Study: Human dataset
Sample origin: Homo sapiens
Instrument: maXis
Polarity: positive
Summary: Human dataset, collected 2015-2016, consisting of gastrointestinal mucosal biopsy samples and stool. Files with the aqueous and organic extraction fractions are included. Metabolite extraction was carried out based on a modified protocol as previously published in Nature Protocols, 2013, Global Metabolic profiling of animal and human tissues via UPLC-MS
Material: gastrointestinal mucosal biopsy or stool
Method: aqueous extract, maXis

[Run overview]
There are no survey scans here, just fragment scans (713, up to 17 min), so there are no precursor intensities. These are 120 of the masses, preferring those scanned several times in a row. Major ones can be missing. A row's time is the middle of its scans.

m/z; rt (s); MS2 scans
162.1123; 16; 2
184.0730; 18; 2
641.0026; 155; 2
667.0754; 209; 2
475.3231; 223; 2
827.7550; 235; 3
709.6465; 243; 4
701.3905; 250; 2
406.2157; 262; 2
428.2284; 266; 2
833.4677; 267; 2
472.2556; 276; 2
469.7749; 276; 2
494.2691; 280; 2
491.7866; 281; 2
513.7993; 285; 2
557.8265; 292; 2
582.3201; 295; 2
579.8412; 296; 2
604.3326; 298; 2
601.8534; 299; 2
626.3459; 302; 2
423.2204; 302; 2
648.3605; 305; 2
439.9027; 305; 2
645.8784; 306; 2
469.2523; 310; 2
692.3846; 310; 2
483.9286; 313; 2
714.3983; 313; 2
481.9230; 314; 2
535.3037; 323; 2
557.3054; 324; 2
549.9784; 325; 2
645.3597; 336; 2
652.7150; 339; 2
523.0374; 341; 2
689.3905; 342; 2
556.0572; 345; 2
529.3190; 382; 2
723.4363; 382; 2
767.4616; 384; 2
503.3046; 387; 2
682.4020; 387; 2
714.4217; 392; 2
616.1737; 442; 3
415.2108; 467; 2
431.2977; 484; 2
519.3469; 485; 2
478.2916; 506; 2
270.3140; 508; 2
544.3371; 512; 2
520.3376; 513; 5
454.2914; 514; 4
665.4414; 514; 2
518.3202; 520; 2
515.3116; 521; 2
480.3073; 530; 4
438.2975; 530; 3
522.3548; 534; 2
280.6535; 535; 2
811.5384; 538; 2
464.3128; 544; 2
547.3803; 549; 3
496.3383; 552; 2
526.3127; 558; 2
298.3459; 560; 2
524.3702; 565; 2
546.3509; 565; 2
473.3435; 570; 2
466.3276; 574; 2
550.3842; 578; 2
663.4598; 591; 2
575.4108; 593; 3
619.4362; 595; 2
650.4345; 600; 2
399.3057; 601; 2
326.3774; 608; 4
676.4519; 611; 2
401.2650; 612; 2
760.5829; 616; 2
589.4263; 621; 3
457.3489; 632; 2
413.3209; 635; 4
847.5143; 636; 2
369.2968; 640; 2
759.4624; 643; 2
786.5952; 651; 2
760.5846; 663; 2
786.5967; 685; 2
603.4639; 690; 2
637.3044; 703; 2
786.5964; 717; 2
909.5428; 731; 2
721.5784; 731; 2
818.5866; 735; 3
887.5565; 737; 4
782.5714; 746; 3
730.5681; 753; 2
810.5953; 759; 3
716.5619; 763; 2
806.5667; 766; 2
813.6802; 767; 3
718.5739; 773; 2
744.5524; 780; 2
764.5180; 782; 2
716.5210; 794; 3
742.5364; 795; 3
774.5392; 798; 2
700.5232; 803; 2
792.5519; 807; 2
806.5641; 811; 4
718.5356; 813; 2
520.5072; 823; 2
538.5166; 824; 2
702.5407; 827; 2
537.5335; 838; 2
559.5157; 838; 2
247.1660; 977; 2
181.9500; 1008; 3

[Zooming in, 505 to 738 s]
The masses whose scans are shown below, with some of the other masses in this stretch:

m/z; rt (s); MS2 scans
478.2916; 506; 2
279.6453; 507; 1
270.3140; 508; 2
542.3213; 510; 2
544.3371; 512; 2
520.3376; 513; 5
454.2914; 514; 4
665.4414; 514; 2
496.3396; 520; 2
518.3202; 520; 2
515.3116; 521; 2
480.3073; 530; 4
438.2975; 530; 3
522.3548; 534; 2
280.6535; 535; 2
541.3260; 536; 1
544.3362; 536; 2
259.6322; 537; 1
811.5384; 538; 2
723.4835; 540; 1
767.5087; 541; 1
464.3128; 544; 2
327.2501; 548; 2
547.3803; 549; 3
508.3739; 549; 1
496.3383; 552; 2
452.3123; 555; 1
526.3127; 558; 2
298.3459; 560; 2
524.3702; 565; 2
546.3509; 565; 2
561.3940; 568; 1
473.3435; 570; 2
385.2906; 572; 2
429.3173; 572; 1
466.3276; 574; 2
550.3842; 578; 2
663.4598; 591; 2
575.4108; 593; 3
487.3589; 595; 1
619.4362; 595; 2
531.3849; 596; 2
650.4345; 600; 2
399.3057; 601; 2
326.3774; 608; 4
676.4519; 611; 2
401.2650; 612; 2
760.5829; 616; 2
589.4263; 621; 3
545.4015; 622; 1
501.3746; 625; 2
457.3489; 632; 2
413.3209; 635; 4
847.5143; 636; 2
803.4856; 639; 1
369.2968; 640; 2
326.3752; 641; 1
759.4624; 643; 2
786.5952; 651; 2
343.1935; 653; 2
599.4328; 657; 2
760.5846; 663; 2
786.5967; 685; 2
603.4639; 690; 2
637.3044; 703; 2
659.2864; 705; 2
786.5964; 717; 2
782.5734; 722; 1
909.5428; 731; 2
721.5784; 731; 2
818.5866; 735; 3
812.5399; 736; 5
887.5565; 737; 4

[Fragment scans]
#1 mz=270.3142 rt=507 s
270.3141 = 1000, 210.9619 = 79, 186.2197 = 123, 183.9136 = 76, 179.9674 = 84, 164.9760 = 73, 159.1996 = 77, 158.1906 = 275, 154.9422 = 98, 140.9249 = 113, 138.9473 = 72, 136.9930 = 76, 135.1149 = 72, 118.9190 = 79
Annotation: Best ion formula, uncertain: C18H40N+. May be an in-source fragment.

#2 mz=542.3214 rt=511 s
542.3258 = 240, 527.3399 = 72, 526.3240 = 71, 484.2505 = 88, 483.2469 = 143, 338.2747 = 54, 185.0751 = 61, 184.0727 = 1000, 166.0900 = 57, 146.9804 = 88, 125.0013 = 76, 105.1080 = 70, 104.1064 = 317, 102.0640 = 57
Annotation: Probably LPC 20:5, C28H48NO7P, as [M+H]+.
Fragment ions:
  m/z 104.1064 C5H14NO+
  m/z 184.0727 C5H15NO4P+
  m/z 483.2469 C25H40O7P+
  m/z 542.3258 C28H49NO7P+ (precursor)

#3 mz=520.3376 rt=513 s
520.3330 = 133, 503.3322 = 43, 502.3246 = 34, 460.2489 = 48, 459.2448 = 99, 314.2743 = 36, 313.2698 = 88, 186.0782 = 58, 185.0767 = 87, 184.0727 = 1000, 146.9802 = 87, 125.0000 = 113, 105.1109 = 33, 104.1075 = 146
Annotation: C26H51NO7P+; most likely C26H50NO7P as [M+H]+. No structure assigned. Likely class: Glycerophospholipids.
Fragment ions:
  m/z 104.1075 C5H14NO+
  m/z 125.0000 C2H6O4P+
  m/z 184.0727 C5H15NO4P+
  m/z 520.3330 C26H51NO7P+ (precursor)

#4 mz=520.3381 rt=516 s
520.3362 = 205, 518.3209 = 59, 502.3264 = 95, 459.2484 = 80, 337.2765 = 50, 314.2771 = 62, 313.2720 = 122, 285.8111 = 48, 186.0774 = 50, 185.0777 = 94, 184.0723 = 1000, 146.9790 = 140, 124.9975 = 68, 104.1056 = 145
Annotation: C26H51NO7P+; most likely C26H50NO7P as [M+H]+. No structure assigned. Likely class: Glycerophospholipids.
Fragment ions:
  m/z 104.1056 C5H14NO+
  m/z 184.0723 C5H15NO4P+
  m/z 313.2720 C19H37O3+
  m/z 502.3264 C26H49NO6P+
  m/z 520.3362 C26H51NO7P+ (precursor)

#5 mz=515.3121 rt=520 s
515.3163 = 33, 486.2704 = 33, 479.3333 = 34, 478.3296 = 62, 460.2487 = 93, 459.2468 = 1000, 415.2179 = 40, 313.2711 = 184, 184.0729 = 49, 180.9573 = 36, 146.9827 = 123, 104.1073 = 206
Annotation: Mass differences fit C4H8 to 459.2468. Fragments with one fitting formula: 104.1073 C5H14NO+.

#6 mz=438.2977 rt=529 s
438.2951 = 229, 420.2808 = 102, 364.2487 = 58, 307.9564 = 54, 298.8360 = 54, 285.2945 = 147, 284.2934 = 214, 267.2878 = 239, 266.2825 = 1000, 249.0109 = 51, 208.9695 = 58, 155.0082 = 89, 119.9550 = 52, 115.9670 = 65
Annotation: A weak lead: LPE O-16:1, C21H44NO6P, [M+H]+.
Fragment ions:
  m/z 266.2825 C18H36N+
  m/z 284.2934 C18H38NO+
  m/z 438.2951 C21H45NO6P+ (precursor)

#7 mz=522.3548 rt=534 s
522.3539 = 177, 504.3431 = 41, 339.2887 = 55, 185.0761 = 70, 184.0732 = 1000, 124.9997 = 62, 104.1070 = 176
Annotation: LPC 18:1, C26H52NO7P, [M+H]+; lysophosphatidylcholine by its class-specific fragments.
Fragment ions:
  m/z 104.1070 C5H14NO+
  m/z 124.9997 C2H6O4P+
  m/z 184.0732 C5H15NO4P+
  m/z 339.2887 C21H39O3+
  m/z 504.3431 C26H51NO6P+
  m/z 522.3539 C26H53NO7P+ (precursor)

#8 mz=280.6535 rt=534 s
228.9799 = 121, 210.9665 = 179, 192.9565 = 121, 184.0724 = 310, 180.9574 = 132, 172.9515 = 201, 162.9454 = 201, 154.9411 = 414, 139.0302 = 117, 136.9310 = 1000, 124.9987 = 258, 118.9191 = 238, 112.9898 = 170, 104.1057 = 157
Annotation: Reads as inorganic or metal-containing ion.

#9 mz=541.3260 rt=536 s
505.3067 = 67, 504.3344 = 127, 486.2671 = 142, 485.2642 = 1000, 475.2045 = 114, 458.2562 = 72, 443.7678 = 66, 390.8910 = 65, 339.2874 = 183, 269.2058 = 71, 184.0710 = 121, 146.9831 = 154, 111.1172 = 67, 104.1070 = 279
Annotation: Mass differences fit C4H8 to 485.2642. Fragments with one fitting formula: 111.1172 C8H15+, 104.1070 C5H14NO+.

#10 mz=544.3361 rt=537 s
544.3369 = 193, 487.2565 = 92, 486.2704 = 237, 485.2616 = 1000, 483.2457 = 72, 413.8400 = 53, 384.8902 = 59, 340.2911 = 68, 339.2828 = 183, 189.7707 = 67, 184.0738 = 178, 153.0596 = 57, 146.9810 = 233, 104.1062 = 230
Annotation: Comes out with scan 7, and the two masses fit one molecule, C26H52NO7P, as [M+H]+ there and [M+Na]+ here. The ion is then C26H52NNaO7P+.
Fragment ions:
  m/z 104.1062 C5H14NO+
  m/z 146.9810 C2H5NaO4P+
  m/z 485.2616 C23H43NaO7P+
  m/z 544.3369 C26H52NNaO7P+ (precursor)

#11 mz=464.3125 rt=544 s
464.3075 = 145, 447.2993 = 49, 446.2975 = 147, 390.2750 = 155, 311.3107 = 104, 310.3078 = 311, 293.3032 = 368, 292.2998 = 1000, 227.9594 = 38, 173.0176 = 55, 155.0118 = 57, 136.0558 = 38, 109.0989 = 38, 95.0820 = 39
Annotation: A weak lead: LPE O-18:2, C23H46NO6P, [M+H]+. This scan alone may not settle the call.
Fragment ions:
  m/z 292.2998 C20H38N+
  m/z 310.3078 C20H40NO+
  m/z 390.2750 C20H41NO4P+
  m/z 464.3075 C23H47NO6P+ (precursor)

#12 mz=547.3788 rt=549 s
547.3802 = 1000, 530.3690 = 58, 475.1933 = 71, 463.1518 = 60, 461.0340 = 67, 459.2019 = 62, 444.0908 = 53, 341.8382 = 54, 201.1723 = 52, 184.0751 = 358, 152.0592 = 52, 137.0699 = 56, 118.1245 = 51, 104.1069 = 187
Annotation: Fragments with one fitting formula: 104.1069 C5H14NO+.

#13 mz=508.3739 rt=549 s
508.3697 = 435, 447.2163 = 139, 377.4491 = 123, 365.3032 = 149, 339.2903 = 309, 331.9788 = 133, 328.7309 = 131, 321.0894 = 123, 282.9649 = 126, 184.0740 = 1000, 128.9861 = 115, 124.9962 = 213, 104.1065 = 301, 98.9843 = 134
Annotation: Best ion formula, uncertain: C26H55NO6P+.
Fragment ions:
  m/z 98.9843 H4O4P+
  m/z 104.1065 C5H14NO+
  m/z 339.2903 C21H39O3+
  m/z 365.3032 C23H41O3+
  m/z 508.3697 C26H55NO6P+ (precursor)

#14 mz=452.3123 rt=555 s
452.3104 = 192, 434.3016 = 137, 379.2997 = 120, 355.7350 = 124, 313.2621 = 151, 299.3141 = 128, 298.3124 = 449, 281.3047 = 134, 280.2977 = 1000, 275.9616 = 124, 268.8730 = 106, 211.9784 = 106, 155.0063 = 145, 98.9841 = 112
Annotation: Best ion formula, uncertain: C22H47NO6P+.
Fragment ions:
  m/z 98.9841 H4O4P+
  m/z 280.2977 C19H38N+
  m/z 434.3016 C22H45NO5P+
  m/z 452.3104 C22H47NO6P+ (precursor)

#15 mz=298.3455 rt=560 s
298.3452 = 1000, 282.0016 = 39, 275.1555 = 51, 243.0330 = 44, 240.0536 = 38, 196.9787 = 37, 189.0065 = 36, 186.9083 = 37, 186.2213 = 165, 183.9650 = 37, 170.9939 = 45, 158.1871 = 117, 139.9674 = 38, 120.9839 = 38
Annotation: Best ion formula, uncertain: C20H44N+.

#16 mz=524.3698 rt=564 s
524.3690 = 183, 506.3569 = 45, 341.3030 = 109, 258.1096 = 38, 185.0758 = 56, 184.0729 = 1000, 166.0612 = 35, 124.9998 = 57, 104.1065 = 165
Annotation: Fragments are those of a lysophosphatidylcholine. Mass fits LPC 18:0, C26H54NO7P, as [M+H]+.
Fragment ions:
  m/z 104.1065 C5H14NO+
  m/z 124.9998 C2H6O4P+
  m/z 184.0729 C5H15NO4P+
  m/z 341.3030 C21H41O3+
  m/z 506.3569 C26H53NO6P+
  m/z 524.3690 C26H55NO7P+ (precursor)

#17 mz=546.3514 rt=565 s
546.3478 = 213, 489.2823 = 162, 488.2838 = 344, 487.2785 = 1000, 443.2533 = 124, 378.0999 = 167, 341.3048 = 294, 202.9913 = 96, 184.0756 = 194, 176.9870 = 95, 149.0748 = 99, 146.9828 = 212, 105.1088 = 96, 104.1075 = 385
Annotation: Elutes with scan 16, and together they fit one molecule, C26H54NO7P, as [M+H]+ there and [M+Na]+ here. Probably LPC 18:0, C26H54NO7P, as [M+Na]+.
Fragment ions:
  m/z 104.1075 C5H14NO+
  m/z 146.9828 C4H4O4P+
  m/z 184.0756 C12H10NO+
  m/z 341.3048 C21H41O3+
  m/z 443.2533 C21H41NaO6P+
  m/z 487.2785 C23H45NaO7P+
  m/z 546.3478 C26H54NNaO7P+ (precursor)

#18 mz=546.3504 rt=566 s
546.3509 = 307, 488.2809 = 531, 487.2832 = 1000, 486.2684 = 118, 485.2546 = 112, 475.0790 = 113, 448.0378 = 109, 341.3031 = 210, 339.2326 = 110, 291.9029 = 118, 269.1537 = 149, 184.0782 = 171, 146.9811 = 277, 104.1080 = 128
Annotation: Comes out with scan 16, and the two masses fit one molecule, C26H54NO7P, as [M+H]+ there and [M+Na]+ here. So this ion is probably C26H54NNaO7P+.

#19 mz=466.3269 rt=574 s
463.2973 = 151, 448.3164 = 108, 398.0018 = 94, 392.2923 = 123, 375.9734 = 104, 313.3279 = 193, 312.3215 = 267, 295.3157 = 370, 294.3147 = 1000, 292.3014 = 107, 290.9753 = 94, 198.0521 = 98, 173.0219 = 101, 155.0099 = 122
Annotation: A weak lead: LPE O-18:1, C23H48NO6P, [M+H]+.
Fragment ions:
  m/z 155.0099 C3H8O5P+
  m/z 198.0521 C5H13NO5P+
  m/z 292.3014 C20H38N+
  m/z 294.3147 C20H40N+
  m/z 392.2923 C20H43NO4P+
  m/z 448.3164 C23H47NO5P+

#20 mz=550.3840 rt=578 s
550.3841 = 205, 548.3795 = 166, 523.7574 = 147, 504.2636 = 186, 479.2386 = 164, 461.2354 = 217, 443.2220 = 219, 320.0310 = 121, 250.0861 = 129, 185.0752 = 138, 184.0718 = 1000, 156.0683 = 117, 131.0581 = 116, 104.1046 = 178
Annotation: A weak lead: LPC 20:1 or its isomer PC O-20:1, C28H56NO7P, [M+H]+. Much of the strong signal is not assigned to this ion.

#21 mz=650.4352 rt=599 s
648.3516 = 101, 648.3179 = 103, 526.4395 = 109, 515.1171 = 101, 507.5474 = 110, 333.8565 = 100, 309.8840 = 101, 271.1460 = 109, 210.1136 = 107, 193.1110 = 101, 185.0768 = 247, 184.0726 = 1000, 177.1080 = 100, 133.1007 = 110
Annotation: A weak lead: PC 25:1;O, C33H64NO9P, [M+H]+.
Fragment ions:
  m/z 133.1007 C10H13+
  m/z 184.0726 C5H15NO4P+
  m/z 210.1136 C11H16NO3+
  m/z 526.4395 C31H61NO3P+

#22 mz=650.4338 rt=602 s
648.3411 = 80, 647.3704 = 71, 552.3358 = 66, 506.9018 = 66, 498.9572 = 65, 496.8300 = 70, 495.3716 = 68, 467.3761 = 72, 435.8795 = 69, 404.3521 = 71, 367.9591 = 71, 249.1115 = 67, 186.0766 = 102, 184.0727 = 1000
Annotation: C33H65NO9P+; most likely C33H64NO9P as [M+H]+. No structure assigned. This scan alone may not settle the call.
Fragment ions:
  m/z 184.0727 C5H15NO4P+
  m/z 249.1115 C14H17O4+
  m/z 404.3521 C26H46NO2+

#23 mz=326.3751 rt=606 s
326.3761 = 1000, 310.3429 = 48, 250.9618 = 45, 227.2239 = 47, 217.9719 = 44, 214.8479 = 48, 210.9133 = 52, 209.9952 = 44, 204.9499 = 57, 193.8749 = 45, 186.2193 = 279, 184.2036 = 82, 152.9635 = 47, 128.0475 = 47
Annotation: Ion formula C22H48N+; adduct and structure open. This scan alone may not settle the call.

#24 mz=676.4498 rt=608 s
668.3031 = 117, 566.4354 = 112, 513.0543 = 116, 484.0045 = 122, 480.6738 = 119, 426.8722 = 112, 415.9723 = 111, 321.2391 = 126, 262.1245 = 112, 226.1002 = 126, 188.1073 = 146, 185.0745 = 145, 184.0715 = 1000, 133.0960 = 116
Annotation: Best ion formula, uncertain: C35H67NO9P+. This scan alone may not settle the call.

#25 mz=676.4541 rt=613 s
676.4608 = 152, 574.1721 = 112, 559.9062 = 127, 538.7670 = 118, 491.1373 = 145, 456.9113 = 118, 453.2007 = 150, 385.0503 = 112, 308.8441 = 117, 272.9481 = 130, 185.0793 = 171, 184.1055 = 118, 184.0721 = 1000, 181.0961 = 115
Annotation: Probably PS 29:0, C35H68NO10P, as [M+H-H2O]+. Much of the strong signal is not assigned to this ion.

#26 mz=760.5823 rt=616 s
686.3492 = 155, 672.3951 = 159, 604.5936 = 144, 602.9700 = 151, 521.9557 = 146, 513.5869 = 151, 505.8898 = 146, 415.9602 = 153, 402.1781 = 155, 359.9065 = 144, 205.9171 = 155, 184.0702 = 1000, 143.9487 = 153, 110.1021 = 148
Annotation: Best ion formula, uncertain: C42H83NO8P+. Much of the strong signal is not assigned to this ion.

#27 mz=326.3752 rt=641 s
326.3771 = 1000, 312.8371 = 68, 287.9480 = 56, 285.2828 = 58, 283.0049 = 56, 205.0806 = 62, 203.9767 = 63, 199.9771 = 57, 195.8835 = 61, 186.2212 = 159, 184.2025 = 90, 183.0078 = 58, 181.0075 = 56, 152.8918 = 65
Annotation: Best ion formula, uncertain: C22H48N+. This scan alone may not settle the call.

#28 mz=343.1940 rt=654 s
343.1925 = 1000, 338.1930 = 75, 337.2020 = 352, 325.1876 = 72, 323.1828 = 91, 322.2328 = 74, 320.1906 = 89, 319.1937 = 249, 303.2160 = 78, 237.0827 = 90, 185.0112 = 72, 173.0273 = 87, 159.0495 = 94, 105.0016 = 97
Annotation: Not annotated.

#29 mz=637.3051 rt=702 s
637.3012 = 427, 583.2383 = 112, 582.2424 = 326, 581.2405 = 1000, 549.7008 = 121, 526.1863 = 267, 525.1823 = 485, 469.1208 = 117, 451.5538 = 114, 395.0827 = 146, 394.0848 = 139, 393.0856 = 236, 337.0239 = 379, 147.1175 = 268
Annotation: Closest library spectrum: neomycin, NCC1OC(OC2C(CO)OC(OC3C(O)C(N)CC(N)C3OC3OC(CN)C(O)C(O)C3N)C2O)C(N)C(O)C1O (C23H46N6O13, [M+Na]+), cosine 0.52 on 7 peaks; too weak to name it. Tentative formulas, best first: C29H49O15+ 0.24. Mass differences fit C4H8 to 581.2405. Fragments with one fitting formula: 147.1175 C11H15+.

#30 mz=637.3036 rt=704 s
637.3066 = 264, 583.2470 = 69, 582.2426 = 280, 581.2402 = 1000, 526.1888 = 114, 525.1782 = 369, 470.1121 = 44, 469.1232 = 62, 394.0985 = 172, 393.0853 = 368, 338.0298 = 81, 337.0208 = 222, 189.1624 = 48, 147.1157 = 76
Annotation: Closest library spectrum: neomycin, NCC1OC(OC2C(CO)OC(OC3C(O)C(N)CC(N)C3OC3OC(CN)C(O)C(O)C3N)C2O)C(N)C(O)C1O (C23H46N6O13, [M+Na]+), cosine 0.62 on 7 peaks; too weak to name it. Mass differences fit C4H8 to 581.2402.

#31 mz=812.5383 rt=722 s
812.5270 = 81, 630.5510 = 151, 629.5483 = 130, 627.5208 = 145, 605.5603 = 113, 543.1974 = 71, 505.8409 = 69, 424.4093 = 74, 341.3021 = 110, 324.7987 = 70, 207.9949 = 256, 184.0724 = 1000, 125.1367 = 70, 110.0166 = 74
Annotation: A weak lead: PS 38:4, C44H78NO10P, [M+H]+.
Fragment ions:
  m/z 184.0724 C5H15NO4P+
  m/z 341.3021 C21H41O3+
  m/z 605.5603 C43H73O+
  m/z 629.5483 C41H73O4+

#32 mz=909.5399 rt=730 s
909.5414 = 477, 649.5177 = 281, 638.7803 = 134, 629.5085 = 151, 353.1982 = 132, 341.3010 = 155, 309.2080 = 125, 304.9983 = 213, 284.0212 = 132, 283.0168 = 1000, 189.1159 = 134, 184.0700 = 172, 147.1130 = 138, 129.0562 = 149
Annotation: A weak lead: PI 38:4, C47H83O13P, [M+Na]+. This scan alone may not settle the call.

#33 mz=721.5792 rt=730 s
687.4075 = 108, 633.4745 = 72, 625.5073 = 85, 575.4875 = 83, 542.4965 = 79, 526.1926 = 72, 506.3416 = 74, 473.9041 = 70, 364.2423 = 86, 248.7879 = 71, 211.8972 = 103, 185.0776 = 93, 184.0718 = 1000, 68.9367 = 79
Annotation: A weak lead: PC O-31:1, C39H78NO7P, [M+NH4]+. This scan alone may not settle the call.
Fragment ions:
  m/z 184.0718 C5H15NO4P+
  m/z 625.5073 C36H70N2O4P+

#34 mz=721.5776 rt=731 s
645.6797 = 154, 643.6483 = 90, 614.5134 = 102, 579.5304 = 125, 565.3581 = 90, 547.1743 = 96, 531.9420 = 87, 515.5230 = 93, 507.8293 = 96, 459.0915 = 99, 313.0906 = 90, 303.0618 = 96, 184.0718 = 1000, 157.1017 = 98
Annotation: A weak lead: PC O-31:1, C39H78NO7P, [M+NH4]+. This scan alone may not settle the call.
Fragment ions:
  m/z 157.1017 C12H13+
  m/z 184.0718 C5H15NO4P+
  m/z 579.5304 C37H71O4+

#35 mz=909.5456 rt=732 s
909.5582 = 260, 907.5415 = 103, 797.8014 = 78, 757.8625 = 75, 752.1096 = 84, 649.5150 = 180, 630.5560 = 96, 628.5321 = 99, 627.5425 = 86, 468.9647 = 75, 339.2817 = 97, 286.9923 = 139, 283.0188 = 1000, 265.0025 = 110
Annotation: Probably PI 38:4, C47H83O13P, as [M+Na]+.

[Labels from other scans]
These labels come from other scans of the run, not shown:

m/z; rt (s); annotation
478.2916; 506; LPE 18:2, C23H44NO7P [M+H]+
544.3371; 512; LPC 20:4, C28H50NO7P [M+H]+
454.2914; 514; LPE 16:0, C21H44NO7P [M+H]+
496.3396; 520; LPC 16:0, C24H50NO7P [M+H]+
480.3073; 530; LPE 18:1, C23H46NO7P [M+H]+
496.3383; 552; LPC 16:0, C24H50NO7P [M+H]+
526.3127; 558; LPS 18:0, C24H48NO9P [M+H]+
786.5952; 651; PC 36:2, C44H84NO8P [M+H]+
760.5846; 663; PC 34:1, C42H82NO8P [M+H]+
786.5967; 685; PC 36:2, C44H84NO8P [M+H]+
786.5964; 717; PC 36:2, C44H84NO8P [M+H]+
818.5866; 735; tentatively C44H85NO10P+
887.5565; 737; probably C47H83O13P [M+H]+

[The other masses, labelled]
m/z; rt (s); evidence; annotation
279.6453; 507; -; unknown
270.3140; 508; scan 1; tentatively C18H40N+
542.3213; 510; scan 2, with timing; likely LPC 20:5, C28H48NO7P [M+H]+, though it may just be [M+Na]+ of the molecule that gives 520.3376 (C26H50NO7P)
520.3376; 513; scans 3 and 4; probably C26H50NO7P [M+H]+
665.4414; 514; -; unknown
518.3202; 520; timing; probably [M+Na]+ of the molecule that gives 496.3396 (LPC 16:0)
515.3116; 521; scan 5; unknown
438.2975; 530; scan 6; tentatively LPE O-16:1, C21H44NO6P [M+H]+
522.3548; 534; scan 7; LPC 18:1, C26H52NO7P [M+H]+
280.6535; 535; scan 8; probably an inorganic or metal-containing ion
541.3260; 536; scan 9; unknown
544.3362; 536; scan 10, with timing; probably [M+Na]+ of the molecule that gives 522.3548 (LPC 18:1)
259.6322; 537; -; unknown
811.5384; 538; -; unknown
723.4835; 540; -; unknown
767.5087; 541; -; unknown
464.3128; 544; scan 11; tentatively LPE O-18:2, C23H46NO6P [M+H]+
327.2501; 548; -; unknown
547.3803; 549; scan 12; unknown
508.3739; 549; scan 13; tentatively C26H55NO6P+
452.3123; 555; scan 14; tentatively C22H47NO6P+
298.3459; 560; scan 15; tentatively C20H44N+
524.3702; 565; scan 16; LPC 18:0, C26H54NO7P [M+H]+
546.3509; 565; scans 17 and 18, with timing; probably [M+Na]+ of the molecule that gives 524.3702 (LPC 18:0)
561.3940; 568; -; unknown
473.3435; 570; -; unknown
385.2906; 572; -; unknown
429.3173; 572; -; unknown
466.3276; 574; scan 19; tentatively LPE O-18:1, C23H48NO6P [M+H]+
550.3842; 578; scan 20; tentatively LPC 20:1 or its isomer PC O-20:1, C28H56NO7P [M+H]+ (the spectrum may be mixed)
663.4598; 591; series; likely a PEG-type polymer or detergent, one of a series 44.026 Da apart in neutral mass
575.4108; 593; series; likely a PEG-type polymer or detergent, one of a series 44.026 Da apart in neutral mass
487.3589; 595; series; likely a PEG-type polymer or detergent, one of a series 44.026 Da apart in neutral mass
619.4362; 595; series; likely a PEG-type polymer or detergent, one of a series 44.026 Da apart in neutral mass
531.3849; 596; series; likely a PEG-type polymer or detergent, one of a series 44.026 Da apart in neutral mass
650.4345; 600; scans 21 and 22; tentatively PC 25:1;O, C33H64NO9P [M+H]+
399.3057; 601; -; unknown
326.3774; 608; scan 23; probably C22H48N+
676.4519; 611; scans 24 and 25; likely PS 29:0, C35H68NO10P [M+H-H2O]+ (the spectrum may be mixed)
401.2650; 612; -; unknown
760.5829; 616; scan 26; tentatively C42H83NO8P+ (the spectrum may be mixed)
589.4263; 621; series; likely a PEG-type polymer or detergent, one of a series 44.026 Da apart in neutral mass
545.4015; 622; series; likely a PEG-type polymer or detergent, one of a series 44.026 Da apart in neutral mass
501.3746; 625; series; likely a PEG-type polymer or detergent, one of a series 44.026 Da apart in neutral mass
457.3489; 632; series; likely a PEG-type polymer or detergent, one of a series 44.026 Da apart in neutral mass
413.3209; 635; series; likely a PEG-type polymer or detergent, one of a series 44.026 Da apart in neutral mass
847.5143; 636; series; likely a PEG-type polymer or detergent, one of a series 44.026 Da apart in neutral mass
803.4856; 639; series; likely a PEG-type polymer or detergent, one of a series 44.026 Da apart in neutral mass
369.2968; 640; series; likely a PEG-type polymer or detergent, one of a series 44.026 Da apart in neutral mass
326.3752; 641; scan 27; tentatively C22H48N+
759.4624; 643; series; likely a PEG-type polymer or detergent, one of a series 44.026 Da apart in neutral mass
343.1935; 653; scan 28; unknown
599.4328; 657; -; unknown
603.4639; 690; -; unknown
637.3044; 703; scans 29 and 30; unknown
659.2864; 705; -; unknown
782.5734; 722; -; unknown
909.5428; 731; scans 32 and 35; likely PI 38:4, C47H83O13P [M+Na]+
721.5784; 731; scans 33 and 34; tentatively PC O-31:1, C39H78NO7P [M+NH4]+
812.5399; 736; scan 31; tentatively PS 38:4, C44H78NO10P [M+H]+

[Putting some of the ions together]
- At 520 s, 2 masses probably come from one molecule, LPC 16:0 (C24H50NO7P): 496.3396 [M+H]+ and 518.3202 [M+Na]+.
- At 534 s, 2 masses probably come from one molecule, LPC 18:1 (C26H52NO7P): 522.3548 [M+H]+ and 544.3362 [M+Na]+.
- At 565 s, 2 masses probably come from one molecule, LPC 18:0 (C26H54NO7P): 524.3702 [M+H]+ and 546.3509 [M+Na]+.